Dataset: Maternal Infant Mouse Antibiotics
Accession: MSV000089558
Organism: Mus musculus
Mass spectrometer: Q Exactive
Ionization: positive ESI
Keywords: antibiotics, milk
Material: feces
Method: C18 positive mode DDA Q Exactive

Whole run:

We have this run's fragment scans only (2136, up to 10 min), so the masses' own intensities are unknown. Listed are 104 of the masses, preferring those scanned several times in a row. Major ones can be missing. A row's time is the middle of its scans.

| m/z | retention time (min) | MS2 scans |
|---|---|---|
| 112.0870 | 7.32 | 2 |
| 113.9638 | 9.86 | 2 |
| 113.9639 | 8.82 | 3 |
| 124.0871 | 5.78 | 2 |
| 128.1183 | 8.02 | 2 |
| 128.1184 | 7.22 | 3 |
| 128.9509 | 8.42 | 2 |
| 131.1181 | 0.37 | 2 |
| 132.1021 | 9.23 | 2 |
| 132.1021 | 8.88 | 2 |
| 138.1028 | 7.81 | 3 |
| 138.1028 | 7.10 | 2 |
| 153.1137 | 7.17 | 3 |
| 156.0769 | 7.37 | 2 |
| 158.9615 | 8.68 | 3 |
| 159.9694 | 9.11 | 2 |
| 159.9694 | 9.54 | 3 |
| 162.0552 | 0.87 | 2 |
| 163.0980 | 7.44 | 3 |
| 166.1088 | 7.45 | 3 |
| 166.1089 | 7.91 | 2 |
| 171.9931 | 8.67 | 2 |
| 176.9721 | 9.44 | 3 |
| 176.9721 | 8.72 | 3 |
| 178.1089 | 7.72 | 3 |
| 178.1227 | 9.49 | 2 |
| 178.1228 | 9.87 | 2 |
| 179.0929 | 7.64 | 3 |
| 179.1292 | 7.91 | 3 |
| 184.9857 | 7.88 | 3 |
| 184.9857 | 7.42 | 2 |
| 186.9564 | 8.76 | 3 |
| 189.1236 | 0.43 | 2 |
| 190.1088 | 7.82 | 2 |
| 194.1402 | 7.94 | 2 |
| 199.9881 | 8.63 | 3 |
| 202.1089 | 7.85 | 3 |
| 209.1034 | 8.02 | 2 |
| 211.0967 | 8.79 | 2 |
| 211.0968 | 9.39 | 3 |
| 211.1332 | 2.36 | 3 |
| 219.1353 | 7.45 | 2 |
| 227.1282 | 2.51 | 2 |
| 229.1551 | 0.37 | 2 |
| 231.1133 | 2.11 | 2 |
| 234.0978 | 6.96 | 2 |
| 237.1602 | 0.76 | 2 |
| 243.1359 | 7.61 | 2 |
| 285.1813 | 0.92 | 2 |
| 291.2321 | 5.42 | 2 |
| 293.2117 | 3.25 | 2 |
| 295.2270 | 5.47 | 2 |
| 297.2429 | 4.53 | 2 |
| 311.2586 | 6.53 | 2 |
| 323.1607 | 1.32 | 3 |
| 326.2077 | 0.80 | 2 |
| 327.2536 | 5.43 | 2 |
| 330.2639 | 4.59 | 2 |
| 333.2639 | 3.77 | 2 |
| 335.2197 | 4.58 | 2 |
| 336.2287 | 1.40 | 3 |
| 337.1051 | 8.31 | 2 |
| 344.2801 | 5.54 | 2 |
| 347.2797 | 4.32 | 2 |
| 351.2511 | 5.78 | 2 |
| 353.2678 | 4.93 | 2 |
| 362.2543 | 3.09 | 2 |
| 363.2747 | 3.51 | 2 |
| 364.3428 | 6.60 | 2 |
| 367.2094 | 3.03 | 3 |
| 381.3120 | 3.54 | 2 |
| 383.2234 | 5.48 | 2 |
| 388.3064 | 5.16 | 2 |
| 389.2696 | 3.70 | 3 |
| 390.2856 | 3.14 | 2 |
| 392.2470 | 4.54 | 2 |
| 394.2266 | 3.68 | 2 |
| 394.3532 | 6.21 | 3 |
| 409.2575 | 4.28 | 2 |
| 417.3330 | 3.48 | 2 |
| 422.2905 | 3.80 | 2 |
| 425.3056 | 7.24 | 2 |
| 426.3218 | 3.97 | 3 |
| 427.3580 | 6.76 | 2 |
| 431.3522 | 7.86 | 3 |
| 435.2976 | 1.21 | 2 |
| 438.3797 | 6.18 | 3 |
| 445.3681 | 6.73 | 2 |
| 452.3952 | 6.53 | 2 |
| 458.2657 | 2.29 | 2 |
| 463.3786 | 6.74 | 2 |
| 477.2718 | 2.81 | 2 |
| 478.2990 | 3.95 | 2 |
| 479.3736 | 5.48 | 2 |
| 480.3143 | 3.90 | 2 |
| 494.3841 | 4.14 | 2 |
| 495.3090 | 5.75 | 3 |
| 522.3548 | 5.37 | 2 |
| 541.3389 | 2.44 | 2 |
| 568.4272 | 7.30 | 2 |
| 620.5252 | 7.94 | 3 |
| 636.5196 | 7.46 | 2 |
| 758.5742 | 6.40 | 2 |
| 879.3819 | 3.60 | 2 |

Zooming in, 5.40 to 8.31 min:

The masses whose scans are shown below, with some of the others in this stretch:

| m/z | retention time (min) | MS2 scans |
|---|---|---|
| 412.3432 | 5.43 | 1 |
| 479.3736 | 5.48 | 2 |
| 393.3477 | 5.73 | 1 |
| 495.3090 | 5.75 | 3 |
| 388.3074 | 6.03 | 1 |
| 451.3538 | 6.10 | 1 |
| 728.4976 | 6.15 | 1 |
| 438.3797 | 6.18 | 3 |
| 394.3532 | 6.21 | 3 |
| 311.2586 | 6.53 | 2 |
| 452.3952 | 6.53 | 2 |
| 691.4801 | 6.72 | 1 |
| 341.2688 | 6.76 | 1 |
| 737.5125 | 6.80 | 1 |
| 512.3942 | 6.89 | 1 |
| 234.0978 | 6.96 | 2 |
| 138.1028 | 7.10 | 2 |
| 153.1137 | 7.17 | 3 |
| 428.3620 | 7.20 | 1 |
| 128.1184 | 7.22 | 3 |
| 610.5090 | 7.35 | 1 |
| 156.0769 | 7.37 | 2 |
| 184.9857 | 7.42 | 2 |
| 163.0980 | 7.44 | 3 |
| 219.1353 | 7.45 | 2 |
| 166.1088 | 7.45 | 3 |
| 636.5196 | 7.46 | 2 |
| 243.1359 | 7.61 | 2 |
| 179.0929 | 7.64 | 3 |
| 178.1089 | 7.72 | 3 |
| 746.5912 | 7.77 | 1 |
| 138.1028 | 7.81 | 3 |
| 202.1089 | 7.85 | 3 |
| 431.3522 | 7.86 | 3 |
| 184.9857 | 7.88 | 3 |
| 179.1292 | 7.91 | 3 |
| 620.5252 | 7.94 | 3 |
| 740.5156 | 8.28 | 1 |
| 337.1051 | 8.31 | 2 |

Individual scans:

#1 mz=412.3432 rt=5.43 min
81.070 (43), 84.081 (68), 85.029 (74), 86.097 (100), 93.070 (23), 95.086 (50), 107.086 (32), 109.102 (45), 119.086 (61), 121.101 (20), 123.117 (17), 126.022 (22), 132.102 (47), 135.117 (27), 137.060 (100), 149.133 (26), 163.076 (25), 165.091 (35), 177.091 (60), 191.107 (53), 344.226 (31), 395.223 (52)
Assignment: Tentative composition C24H46NO4+. A better scan would help confirm this.
Assigned peaks: 81.070: C6H9+; 84.081: C5H10N+; 85.029: C4H5O2+; 86.097: C5H12N+; 93.070: C7H9+; 95.086: C7H11+; 107.086: C8H11+; 109.102: C8H13+; 119.086: C9H11+; 123.117: C9H15+; 132.102: C6H14NO2+; 135.117: C10H15+; 137.060: C8H9O2+; 149.133: C11H17+; 163.076: C10H11O2+; 165.091: C10H13O2+; 177.091: C11H13O2+; 191.107: C12H15O2+

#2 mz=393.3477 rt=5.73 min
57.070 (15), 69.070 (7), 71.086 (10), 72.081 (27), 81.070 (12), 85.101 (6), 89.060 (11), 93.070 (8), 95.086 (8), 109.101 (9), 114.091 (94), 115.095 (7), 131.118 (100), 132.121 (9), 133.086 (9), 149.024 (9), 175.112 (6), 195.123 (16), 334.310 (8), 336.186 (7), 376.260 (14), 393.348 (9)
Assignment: Tentative composition C24H45N2O2+.
Assigned peaks: 57.070: C4H9+; 69.070: C5H9+; 71.086: C5H11+; 72.081: C4H10N+; 81.070: C6H9+; 85.101: C6H13+; 93.070: C7H9+; 95.086: C7H11+; 109.101: C8H13+; 114.091: C6H12NO+; 131.118: C6H15N2O+; 175.112: C12H15O+; 334.310: C22H40NO+ (C2H5NO lost); 393.348: precursor

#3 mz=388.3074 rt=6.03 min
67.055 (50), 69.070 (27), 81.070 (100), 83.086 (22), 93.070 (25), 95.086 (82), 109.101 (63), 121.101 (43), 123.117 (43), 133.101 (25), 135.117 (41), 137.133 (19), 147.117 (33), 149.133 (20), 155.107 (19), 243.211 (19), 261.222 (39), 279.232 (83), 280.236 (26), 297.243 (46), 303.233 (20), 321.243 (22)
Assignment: Likely formula C21H38O5 ([M+NH4]+, ion C21H42NO5+).
Assigned peaks: 67.055: C5H7+; 69.070: C5H9+; 81.070: C6H9+; 83.086: C6H11+; 93.070: C7H9+; 95.086: C7H11+; 109.101: C8H13+; 123.117: C9H15+; 133.101: C10H13+; 135.117: C10H15+; 137.133: C10H17+; 147.117: C11H15+; 149.133: C11H17+; 155.107: C9H15O2+; 243.211: C18H27+; 261.222: C18H29O+; 279.232: C18H31O2+; 297.243: C18H33O3+ (C3H9NO2 lost); 303.233: C20H31O2+; 321.243: C20H33O3+

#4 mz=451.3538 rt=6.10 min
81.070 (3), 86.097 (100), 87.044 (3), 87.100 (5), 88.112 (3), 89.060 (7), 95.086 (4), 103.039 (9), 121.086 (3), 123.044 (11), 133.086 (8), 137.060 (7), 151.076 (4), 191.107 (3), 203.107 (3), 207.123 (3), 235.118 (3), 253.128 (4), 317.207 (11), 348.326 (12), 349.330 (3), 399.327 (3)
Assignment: Likely formula C26H46N2O4 ([M+H]+, ion C26H47N2O4+). A better scan would help confirm this.
Assigned peaks: 86.097: C5H12N+; 95.086: C7H11+; 103.039: C4H7O3+; 123.044: C7H7O2+; 137.060: C8H9O2+; 348.326: C23H42NO+ (C3H5NO3 lost)
Ranked candidates for C26H46N2O4 [M+H]+: CCCCCC=CCC=CCCCCCCCC(=O)NC(C(=O)NCC(=O)O)C(C)CC (in silico): 0.07; none of these: 0.93

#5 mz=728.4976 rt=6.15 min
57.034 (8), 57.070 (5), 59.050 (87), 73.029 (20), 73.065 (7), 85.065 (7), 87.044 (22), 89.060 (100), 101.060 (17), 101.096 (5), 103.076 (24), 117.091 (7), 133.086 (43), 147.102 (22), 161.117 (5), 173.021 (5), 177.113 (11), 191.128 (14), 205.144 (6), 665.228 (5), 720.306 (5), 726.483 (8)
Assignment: Candidate ion formulas, none certain: C39H70NO11+ 0.10. Fragments with one fitting formula: 161.117 C8H17O3+, 147.102 C7H15O3+, 133.086 C6H13O3+, 117.091 C6H13O2+, 103.076 C5H11O2+, 101.096 C6H13O+, 101.060 C5H9O2+, 89.060 C4H9O2+, 87.044 C4H7O2+, 85.065 C5H9O+, 73.065 C4H9O+, 73.029 C3H5O2+, 59.050 C3H7O+, 57.034 C3H5O+.

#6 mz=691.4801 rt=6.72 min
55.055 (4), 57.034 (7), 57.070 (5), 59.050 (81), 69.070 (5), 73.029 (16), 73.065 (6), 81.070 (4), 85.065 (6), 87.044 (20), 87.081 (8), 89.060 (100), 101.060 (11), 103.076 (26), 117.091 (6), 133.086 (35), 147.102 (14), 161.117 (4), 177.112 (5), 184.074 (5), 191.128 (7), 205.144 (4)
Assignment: Candidate ion formulas, none certain: C40H67O9+ 0.39. Fragments with one fitting formula: 147.102 C7H15O3+, 133.086 C6H13O3+, 117.091 C6H13O2+, 103.076 C5H11O2+, 101.060 C5H9O2+, 89.060 C4H9O2+, 87.081 C5H11O+, 87.044 C4H7O2+, 85.065 C5H9O+, 73.065 C4H9O+, 73.029 C3H5O2+, 59.050 C3H7O+, 57.034 C3H5O+.

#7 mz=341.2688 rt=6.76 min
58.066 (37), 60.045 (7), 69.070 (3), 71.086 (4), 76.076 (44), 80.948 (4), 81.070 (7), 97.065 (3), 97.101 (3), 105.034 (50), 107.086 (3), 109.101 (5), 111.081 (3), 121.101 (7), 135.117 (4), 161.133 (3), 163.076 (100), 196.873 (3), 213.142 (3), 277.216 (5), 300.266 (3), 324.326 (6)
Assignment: Tentative composition C20H37O4+.
Assigned peaks: 71.086: C5H11+; 81.070: C6H9+; 105.034: C7H5O+; 109.101: C8H13+; 135.117: C10H15+; 163.076: C10H11O2+; 277.216: C18H29O2+

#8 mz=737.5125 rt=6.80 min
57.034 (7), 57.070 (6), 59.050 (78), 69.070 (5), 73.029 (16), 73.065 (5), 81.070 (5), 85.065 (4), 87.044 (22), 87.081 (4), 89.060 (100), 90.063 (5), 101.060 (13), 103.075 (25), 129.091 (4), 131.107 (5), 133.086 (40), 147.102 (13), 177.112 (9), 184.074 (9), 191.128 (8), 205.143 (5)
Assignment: Fragments with one fitting formula: 147.102 C7H15O3+, 133.086 C6H13O3+, 103.075 C5H11O2+, 101.060 C5H9O2+, 89.060 C4H9O2+, 87.044 C4H7O2+, 81.070 C6H9+, 73.029 C3H5O2+, 59.050 C3H7O+, 57.070 C4H9+, 57.034 C3H5O+.

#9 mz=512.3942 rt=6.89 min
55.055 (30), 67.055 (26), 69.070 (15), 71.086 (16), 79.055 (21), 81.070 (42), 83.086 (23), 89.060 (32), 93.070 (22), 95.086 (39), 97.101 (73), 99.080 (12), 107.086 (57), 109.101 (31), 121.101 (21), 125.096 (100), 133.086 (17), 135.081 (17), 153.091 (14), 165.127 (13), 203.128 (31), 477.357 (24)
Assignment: Likely formula C29H50O6 ([M+NH4]+, ion C29H54NO6+).
Assigned peaks: 55.055: C4H7+; 67.055: C5H7+; 69.070: C5H9+; 71.086: C5H11+; 79.055: C6H7+; 81.070: C6H9+; 83.086: C6H11+; 93.070: C7H9+; 95.086: C7H11+; 97.101: C7H13+; 99.080: C6H11O+; 107.086: C8H11+; 109.101: C8H13+; 125.096: C8H13O+; 135.081: C9H11O+; 153.091: C9H13O2+; 165.127: C11H17O+; 203.128: C10H19O4+; 477.357: C29H49O5+ (H2O + NH3 lost)

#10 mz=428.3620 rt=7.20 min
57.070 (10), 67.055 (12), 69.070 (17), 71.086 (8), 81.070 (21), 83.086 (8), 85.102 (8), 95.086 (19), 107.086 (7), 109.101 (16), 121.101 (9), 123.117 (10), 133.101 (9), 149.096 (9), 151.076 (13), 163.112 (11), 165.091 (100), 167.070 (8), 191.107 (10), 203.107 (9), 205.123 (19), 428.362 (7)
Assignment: Fragments with one fitting formula: 165.091 C10H13O2+, 163.112 C11H15O+, 151.076 C9H11O2+, 149.096 C10H13O+, 133.101 C10H13+, 123.117 C9H15+, 109.101 C8H13+, 107.086 C8H11+, 95.086 C7H11+, 85.102 C6H13+, 83.086 C6H11+, 81.070 C6H9+, 71.086 C5H11+, 69.070 C5H9+, 67.055 C5H7+, 57.070 C4H9+.

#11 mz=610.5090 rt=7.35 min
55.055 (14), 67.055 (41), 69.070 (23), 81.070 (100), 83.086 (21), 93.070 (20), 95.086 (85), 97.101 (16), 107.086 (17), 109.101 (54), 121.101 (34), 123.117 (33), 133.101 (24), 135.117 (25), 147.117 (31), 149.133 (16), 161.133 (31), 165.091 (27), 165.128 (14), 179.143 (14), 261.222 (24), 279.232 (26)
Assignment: Fragments with one fitting formula: 165.128 C11H17O+, 165.091 C10H13O2+, 161.133 C12H17+, 149.133 C11H17+, 147.117 C11H15+, 135.117 C10H15+, 133.101 C10H13+, 123.117 C9H15+, 109.101 C8H13+, 107.086 C8H11+, 97.101 C7H13+, 95.086 C7H11+, 93.070 C7H9+, 83.086 C6H11+, 81.070 C6H9+, 69.070 C5H9+, 67.055 C5H7+.

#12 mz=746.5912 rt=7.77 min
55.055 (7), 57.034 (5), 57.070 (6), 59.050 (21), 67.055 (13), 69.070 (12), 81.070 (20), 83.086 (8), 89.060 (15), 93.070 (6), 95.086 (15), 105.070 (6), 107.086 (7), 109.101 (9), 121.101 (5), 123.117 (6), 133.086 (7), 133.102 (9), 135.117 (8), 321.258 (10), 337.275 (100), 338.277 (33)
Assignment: Fragments with one fitting formula: 135.117 C10H15+, 133.102 C10H13+, 133.086 C6H13O3+, 123.117 C9H15+, 109.101 C8H13+, 107.086 C8H11+, 105.070 C8H9+, 95.086 C7H11+, 93.070 C7H9+, 89.060 C4H9O2+, 83.086 C6H11+, 81.070 C6H9+, 69.070 C5H9+, 67.055 C5H7+, 59.050 C3H7O+, 57.070 C4H9+, 57.034 C3H5O+, 55.055 C4H7+.

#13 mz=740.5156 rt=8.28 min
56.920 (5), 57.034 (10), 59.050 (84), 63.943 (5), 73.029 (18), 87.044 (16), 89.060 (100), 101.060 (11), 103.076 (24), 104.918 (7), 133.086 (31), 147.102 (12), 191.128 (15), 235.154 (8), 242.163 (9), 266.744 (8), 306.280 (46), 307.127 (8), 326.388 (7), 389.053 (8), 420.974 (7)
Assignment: Tentative composition C37H74NO13+. This spectrum alone may not be enough to confirm it.
Assigned peaks: 57.034: C3H5O+; 59.050: C3H7O+; 73.029: C3H5O2+; 87.044: C4H7O2+; 89.060: C4H9O2+; 101.060: C5H9O2+; 103.076: C5H11O2+; 133.086: C6H13O3+; 147.102: C7H15O3+; 191.128: C9H19O4+; 235.154: C11H23O5+; 306.280: C20H36NO+

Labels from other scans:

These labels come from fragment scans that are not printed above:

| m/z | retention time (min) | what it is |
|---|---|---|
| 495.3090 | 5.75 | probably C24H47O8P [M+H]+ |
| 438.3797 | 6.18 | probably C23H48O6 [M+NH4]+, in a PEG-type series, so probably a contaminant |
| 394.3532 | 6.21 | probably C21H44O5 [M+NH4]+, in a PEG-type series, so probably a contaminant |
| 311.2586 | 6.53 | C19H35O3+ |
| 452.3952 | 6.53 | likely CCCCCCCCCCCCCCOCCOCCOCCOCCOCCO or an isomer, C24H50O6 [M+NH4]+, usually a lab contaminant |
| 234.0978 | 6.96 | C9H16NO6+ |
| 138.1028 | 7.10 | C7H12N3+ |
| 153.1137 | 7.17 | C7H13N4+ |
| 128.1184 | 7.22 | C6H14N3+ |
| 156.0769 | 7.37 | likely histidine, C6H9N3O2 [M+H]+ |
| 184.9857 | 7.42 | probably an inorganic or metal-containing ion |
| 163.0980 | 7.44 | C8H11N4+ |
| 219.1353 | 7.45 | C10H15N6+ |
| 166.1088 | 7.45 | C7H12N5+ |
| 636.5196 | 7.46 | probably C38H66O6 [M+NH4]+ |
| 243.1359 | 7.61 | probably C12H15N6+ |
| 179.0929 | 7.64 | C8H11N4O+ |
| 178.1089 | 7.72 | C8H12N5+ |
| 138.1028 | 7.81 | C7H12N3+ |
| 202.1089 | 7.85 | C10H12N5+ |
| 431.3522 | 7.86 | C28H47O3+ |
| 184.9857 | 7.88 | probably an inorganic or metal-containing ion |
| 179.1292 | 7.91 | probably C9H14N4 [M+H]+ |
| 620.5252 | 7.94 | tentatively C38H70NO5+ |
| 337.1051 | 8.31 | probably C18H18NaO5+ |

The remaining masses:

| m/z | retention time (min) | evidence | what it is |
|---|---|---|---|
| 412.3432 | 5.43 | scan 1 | tentatively C24H46NO4+ |
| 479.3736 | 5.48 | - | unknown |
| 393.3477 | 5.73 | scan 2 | tentatively C24H45N2O2+ |
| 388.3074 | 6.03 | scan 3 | probably C21H38O5 [M+NH4]+ |
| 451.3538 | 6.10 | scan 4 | probably C26H46N2O4 [M+H]+ |
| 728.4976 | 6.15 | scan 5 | unknown |
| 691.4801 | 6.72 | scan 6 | unknown |
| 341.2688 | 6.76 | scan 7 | tentatively C20H37O4+ |
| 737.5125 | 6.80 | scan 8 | unknown |
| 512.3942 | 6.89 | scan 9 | probably C29H50O6 [M+NH4]+ |
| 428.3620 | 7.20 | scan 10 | unknown |
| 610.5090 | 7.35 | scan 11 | unknown |
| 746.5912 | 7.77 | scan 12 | unknown |
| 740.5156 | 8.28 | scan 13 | tentatively C37H74NO13+ |